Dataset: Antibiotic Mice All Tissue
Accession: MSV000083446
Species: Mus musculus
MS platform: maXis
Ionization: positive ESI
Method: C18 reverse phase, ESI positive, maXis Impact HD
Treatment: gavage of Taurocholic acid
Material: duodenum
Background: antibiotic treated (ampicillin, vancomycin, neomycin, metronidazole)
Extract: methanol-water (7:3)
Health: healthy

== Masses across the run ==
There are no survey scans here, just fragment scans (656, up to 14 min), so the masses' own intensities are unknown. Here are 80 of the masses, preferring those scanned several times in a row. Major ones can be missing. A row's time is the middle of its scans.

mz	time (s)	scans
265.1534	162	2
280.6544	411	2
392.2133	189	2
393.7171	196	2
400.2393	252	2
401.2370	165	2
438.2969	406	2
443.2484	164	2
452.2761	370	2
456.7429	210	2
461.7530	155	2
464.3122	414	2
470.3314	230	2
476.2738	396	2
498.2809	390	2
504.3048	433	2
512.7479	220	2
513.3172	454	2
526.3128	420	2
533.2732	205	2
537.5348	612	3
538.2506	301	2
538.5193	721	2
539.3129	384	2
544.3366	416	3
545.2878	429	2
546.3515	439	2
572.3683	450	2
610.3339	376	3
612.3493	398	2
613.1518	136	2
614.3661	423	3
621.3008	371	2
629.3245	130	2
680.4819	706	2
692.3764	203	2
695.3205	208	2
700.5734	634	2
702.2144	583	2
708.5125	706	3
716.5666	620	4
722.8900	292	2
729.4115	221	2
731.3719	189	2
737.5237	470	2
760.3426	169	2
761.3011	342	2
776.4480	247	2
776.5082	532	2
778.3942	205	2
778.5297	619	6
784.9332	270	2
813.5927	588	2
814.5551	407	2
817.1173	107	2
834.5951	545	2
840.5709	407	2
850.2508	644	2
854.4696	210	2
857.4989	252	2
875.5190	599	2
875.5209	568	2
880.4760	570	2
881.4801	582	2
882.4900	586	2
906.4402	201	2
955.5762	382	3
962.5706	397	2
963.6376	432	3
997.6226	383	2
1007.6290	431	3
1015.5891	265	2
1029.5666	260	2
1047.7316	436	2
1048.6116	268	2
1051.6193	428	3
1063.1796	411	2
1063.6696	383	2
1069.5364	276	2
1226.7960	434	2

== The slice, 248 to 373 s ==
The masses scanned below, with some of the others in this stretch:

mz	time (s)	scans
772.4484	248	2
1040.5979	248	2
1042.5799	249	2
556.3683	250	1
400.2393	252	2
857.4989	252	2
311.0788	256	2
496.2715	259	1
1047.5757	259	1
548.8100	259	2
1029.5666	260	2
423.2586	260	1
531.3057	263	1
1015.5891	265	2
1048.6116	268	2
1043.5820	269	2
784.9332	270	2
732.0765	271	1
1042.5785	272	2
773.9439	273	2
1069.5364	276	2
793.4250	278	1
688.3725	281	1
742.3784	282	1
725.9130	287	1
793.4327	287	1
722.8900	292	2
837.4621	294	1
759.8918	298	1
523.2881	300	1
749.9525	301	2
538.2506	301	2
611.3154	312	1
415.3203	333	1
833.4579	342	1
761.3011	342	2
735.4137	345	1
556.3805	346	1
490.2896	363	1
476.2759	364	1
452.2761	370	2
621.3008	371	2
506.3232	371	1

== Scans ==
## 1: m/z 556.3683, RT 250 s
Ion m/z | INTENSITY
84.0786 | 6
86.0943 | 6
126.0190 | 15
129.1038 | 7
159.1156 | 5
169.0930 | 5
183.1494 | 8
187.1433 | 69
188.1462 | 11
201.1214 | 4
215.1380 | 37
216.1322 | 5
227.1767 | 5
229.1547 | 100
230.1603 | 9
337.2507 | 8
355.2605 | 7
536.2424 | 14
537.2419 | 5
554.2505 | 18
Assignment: C27H50N5O7+; most likely C27H49N5O7 as [M+H]+. No structure assigned. Class: Polypeptides.
Peak assignments:
- 126.0190 = C5H4NO3+
- 159.1156 = C12H15+
- 183.1494 = C10H19N2O+
- 187.1433 = C9H19N2O2+
- 215.1380 = C10H19N2O3+
- 216.1322 = C9H18N3O3+
- 227.1767 = C17H23+
- 229.1547 = C11H21N2O3+
- 337.2507 = C24H33O+
- 355.2605 = C24H35O2+

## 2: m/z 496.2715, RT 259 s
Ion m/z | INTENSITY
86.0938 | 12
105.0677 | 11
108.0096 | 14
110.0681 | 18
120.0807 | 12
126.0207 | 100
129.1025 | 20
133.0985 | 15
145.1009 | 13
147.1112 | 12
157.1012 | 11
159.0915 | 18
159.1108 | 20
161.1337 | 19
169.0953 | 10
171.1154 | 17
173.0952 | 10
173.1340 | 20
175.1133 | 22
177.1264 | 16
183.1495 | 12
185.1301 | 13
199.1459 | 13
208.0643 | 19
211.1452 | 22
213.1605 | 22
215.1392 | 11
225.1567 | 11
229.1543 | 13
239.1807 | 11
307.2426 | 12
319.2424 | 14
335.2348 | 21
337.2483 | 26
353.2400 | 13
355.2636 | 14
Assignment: Composition C26H42NO6S+; not identified further. Class: Steroids and steroid derivatives.
Peak assignments:
- 108.0096 = C2H6NO2S+
- 120.0807 = C8H10N+
- 126.0207 = C2H8NO3S+
- 145.1009 = C11H13+
- 157.1012 = C12H13+
- 171.1154 = C13H15+
- 173.0952 = C12H13O+
- 173.1340 = C10H21S+
- 175.1133 = C9H19OS+
- 177.1264 = C12H17O+
- 199.1459 = C15H19+
- 208.0643 = C7H14NO4S+
- 239.1807 = C15H27S+
- 335.2348 = C24H31O+

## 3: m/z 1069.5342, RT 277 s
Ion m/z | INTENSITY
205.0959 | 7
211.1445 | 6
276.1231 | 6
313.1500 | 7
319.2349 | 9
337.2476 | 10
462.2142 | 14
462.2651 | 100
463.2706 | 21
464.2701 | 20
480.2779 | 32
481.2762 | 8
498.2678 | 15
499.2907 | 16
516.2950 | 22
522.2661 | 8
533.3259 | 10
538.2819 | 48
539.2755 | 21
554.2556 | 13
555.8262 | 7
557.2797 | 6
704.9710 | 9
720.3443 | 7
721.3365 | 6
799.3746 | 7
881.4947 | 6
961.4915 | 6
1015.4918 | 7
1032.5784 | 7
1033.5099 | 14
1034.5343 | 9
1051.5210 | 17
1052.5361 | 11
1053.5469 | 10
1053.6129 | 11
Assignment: Tentative composition C52H90KN2O14S2+. This ion alone may not settle the call.
Peak assignments:
- 205.0959 = C11H13N2O2+
- 720.3443 = C34H58NO11S2+
- 1015.4918 = C48H84KN2O14S2+ loss of C4H6
- 1052.5361 = C52H89KN2O13S2+•

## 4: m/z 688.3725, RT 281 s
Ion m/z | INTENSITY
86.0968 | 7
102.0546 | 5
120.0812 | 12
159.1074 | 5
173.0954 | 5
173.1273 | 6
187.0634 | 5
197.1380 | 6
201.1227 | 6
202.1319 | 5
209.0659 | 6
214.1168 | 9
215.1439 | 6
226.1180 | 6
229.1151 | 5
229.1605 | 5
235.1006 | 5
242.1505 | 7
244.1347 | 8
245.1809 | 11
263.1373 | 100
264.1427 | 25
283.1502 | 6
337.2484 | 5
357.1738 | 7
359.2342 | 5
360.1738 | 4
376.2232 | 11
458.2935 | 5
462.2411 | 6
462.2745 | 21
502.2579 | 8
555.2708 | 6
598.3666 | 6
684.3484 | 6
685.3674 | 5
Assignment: Small ions: 120.0812 C8H10N+, 86.0968 C5H12N+. No confident formula. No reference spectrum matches.

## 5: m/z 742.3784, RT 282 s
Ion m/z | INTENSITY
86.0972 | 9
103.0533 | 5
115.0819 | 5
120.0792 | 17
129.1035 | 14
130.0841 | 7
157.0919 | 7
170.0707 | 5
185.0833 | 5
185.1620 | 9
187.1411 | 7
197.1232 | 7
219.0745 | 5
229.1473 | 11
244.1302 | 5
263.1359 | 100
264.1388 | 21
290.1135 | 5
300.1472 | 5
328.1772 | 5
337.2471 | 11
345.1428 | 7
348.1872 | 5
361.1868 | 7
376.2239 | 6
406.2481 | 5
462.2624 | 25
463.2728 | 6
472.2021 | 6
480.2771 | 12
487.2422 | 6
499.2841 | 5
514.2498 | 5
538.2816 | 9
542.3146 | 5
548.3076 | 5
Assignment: Small ions: 103.0533 C8H7+, 86.0972 C5H12N+. No confident formula. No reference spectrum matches.

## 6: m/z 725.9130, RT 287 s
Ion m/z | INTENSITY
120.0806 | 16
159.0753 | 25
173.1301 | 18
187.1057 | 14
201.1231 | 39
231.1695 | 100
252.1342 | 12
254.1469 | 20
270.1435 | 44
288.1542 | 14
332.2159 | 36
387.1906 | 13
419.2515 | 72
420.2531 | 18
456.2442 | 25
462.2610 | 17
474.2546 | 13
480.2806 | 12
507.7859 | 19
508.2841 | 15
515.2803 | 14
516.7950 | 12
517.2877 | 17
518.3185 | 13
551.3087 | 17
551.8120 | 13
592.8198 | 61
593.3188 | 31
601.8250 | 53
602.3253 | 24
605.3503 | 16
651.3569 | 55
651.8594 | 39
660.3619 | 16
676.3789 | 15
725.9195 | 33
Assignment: Small ions: 159.0753 C6H11N2O3+, 120.0806 C8H10N+. Possible markers: 120.0806 (phenylalanine immonium). No confident formula. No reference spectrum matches.

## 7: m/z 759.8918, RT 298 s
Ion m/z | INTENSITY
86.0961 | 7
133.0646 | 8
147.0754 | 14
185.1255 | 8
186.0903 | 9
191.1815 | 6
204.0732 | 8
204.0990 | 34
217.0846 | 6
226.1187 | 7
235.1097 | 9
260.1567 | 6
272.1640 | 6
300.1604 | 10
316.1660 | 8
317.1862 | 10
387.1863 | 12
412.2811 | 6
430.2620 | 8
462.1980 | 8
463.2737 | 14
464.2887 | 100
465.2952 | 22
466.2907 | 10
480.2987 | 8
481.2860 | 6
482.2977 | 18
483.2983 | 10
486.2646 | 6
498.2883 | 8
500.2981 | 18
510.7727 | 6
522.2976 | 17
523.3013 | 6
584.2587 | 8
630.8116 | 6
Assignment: Small ions: 147.0754 C5H11N2O3+, 86.0961 C5H12N+. No confident formula. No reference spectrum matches.

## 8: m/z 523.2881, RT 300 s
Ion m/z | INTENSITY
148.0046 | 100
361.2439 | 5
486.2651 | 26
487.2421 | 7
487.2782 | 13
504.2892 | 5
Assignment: Tentative composition C26H45NNaO6S+. The selected precursor is its M+1 isotope peak.

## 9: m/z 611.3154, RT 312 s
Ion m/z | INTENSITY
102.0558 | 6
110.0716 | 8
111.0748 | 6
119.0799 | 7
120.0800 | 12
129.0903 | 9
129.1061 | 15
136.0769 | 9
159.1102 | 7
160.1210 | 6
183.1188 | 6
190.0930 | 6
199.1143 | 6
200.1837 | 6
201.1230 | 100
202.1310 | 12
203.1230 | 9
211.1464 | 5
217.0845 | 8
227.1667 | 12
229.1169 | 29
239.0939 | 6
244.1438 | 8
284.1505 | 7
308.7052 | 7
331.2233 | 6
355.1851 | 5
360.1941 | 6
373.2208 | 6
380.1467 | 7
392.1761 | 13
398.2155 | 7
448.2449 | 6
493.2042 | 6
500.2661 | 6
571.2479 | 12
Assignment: Small ions: 120.0800 C8H10N+, 119.0799 C4H11N2O2+. No confident formula. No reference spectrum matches.

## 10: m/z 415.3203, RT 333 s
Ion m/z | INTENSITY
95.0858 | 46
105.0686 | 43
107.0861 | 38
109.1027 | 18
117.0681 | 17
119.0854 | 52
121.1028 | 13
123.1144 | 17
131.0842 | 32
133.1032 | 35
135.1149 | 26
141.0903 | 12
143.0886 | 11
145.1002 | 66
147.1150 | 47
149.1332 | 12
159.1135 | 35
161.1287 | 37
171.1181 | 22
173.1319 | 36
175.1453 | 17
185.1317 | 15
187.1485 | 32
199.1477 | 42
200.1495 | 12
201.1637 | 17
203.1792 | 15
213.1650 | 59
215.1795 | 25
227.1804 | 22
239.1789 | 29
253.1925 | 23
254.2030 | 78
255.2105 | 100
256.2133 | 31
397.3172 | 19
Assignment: Composition C27H43O3+; not identified further. Class: Steroids and steroid derivatives.
Peak assignments:
- 95.0858 = C7H11+
- 105.0686 = C8H9+
- 107.0861 = C8H11+
- 117.0681 = C9H9+
- 119.0854 = C9H11+
- 131.0842 = C10H11+
- 141.0903 = C8H13O2+
- 145.1002 = C11H13+
- 147.1150 = C11H15+
- 173.1319 = C13H17+
- 185.1317 = C14H17+
- 187.1485 = C14H19+
- 199.1477 = C15H19+
- 201.1637 = C15H21+
- 203.1792 = C15H23+
- 215.1795 = C16H23+
- 239.1789 = C18H23+
- 253.1925 = C19H25+
- 254.2030 = C19H26+•
- 255.2105 = C19H27+

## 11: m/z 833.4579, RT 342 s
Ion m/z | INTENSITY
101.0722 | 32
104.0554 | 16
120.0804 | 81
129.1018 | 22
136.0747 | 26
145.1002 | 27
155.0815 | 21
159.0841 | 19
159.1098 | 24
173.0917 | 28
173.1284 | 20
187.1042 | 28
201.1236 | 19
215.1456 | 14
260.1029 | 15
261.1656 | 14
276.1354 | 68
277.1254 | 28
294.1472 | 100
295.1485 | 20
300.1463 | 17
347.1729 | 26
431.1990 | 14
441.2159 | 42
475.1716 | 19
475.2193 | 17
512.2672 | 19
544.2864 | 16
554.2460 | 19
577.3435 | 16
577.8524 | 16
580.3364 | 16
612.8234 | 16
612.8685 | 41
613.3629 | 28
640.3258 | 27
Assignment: Small ions: 145.1002 C11H13+, 120.0804 C8H10N+. Possible markers: 120.0804 (phenylalanine immonium). No confident formula. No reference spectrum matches.

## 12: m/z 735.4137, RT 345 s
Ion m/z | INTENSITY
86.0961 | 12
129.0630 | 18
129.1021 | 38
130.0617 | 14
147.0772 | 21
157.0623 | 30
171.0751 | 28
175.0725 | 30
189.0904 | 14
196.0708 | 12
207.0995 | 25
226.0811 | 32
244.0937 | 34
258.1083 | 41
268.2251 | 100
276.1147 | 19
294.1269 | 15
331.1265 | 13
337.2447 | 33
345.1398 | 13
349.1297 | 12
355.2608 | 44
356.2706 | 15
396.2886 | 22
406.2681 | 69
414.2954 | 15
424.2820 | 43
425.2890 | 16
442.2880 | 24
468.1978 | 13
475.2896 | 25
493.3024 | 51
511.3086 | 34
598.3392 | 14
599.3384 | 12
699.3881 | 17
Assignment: Precursor loses 2 H2O to 699.3881. Small ions: 86.0961 C5H12N+. No confident formula. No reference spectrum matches.

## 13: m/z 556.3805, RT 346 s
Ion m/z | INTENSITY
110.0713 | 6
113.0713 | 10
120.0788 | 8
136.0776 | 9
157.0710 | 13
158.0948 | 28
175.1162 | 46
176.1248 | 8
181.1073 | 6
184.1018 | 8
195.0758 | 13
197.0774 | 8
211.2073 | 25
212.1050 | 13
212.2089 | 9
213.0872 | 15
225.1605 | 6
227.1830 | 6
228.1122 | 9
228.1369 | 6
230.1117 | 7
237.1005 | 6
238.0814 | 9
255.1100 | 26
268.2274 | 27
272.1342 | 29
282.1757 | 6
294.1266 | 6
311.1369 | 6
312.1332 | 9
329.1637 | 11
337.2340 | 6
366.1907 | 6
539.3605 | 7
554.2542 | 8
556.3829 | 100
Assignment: Small ions: 113.0713 C5H9N2O+. No confident formula. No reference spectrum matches.

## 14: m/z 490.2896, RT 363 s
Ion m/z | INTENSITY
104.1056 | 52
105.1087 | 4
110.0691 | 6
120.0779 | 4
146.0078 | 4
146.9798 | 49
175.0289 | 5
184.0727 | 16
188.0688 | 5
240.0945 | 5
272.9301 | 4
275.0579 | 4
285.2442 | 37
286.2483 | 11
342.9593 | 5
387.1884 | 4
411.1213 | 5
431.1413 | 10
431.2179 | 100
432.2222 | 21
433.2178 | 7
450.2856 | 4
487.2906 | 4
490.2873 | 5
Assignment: Level 3: C22H46NO7P | [M+Na]+ | LPC 14:0 or isomer. Branching and the place of the chain on the backbone are not determined. (lysophosphatidylcholine).
Peak assignments:
- 104.1056 = C5H14NO+
- 285.2442 = C20H31N+•
- 387.1884 = C17H33NaO6P+
- 431.2179 = C19H37NaO7P+ loss of C3H9N
- 490.2873 = precursor

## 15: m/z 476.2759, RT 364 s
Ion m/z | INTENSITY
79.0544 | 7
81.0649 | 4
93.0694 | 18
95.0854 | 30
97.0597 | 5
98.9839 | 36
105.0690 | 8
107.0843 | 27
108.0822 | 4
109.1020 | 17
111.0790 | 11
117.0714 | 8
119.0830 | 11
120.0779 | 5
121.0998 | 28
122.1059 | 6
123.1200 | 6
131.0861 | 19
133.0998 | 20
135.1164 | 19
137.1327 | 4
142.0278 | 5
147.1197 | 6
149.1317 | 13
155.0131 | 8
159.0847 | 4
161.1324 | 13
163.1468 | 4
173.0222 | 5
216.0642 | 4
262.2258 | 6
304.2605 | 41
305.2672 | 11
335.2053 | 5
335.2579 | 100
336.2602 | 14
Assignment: lysophosphatidylethanolamine; LPE 18:3; C23H42NO7P; [M+H]+.
Peak assignments:
- 79.0544 = C6H7+
- 93.0694 = C7H9+
- 95.0854 = C7H11+
- 98.9839 = H4O4P+
- 105.0690 = C8H9+
- 107.0843 = C8H11+
- 109.1020 = C8H13+
- 111.0790 = C7H11O+
- 121.0998 = C9H13+
- 131.0861 = C10H11+
- 133.0998 = C10H13+
- 135.1164 = C10H15+
- 137.1327 = C10H17+
- 149.1317 = C11H17+
- 161.1324 = C12H17+
- 163.1468 = C12H19+
- 216.0642 = C12H10NO3+
- 304.2605 = C20H34NO+
- 305.2672 = C17H37O4+
- 335.2579 = C21H35O3+

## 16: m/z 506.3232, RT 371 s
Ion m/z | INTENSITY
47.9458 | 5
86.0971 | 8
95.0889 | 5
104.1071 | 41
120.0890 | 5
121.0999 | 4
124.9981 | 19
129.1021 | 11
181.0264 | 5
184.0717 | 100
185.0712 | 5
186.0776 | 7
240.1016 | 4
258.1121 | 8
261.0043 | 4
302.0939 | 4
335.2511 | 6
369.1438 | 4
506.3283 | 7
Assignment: [M+H]+ of LPC 17:2, C25H48NO7P (rule-based lipid annotation).
Peak assignments:
- 86.0971 = C5H12N+
- 104.1071 = C5H14NO+
- 121.0999 = C9H13+
- 124.9981 = C2H6O4P+
- 184.0717 = C5H15NO4P+
- 240.1016 = C15H14NO2+
- 258.1121 = C15H16NO3+

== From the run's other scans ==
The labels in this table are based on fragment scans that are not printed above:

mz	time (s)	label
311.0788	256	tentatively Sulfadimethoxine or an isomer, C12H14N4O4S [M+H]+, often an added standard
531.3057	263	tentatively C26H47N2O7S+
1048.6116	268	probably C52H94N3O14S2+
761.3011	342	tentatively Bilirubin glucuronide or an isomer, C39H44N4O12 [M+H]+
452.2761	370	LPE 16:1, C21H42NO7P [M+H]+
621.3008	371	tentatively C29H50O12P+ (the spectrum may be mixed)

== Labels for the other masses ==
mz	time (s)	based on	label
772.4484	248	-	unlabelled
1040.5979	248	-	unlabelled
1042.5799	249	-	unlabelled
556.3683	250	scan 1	probably C27H49N5O7 [M+H]+
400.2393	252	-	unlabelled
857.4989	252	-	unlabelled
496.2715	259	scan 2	C26H42NO6S+
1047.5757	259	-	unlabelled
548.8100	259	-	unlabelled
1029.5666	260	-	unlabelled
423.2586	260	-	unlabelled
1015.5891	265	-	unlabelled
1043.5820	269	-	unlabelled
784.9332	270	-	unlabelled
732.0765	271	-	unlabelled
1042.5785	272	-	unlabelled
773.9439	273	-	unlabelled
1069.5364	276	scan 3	tentatively C52H90KN2O14S2+
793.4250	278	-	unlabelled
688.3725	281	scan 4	unlabelled
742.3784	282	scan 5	unlabelled
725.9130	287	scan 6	unlabelled
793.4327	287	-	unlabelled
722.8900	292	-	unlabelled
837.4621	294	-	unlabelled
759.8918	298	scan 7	unlabelled
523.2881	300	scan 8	perhaps an isotope peak of C26H45NNaO6S+
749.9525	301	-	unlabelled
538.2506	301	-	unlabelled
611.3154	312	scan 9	unlabelled
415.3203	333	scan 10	C27H43O3+
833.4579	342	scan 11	unlabelled
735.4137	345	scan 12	unlabelled
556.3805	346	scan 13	unlabelled
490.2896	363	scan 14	tentatively LPC 14:0 or an isomer, C22H46NO7P [M+Na]+
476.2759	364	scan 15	LPE 18:3, C23H42NO7P [M+H]+
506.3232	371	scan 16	LPC 17:2, C25H48NO7P [M+H]+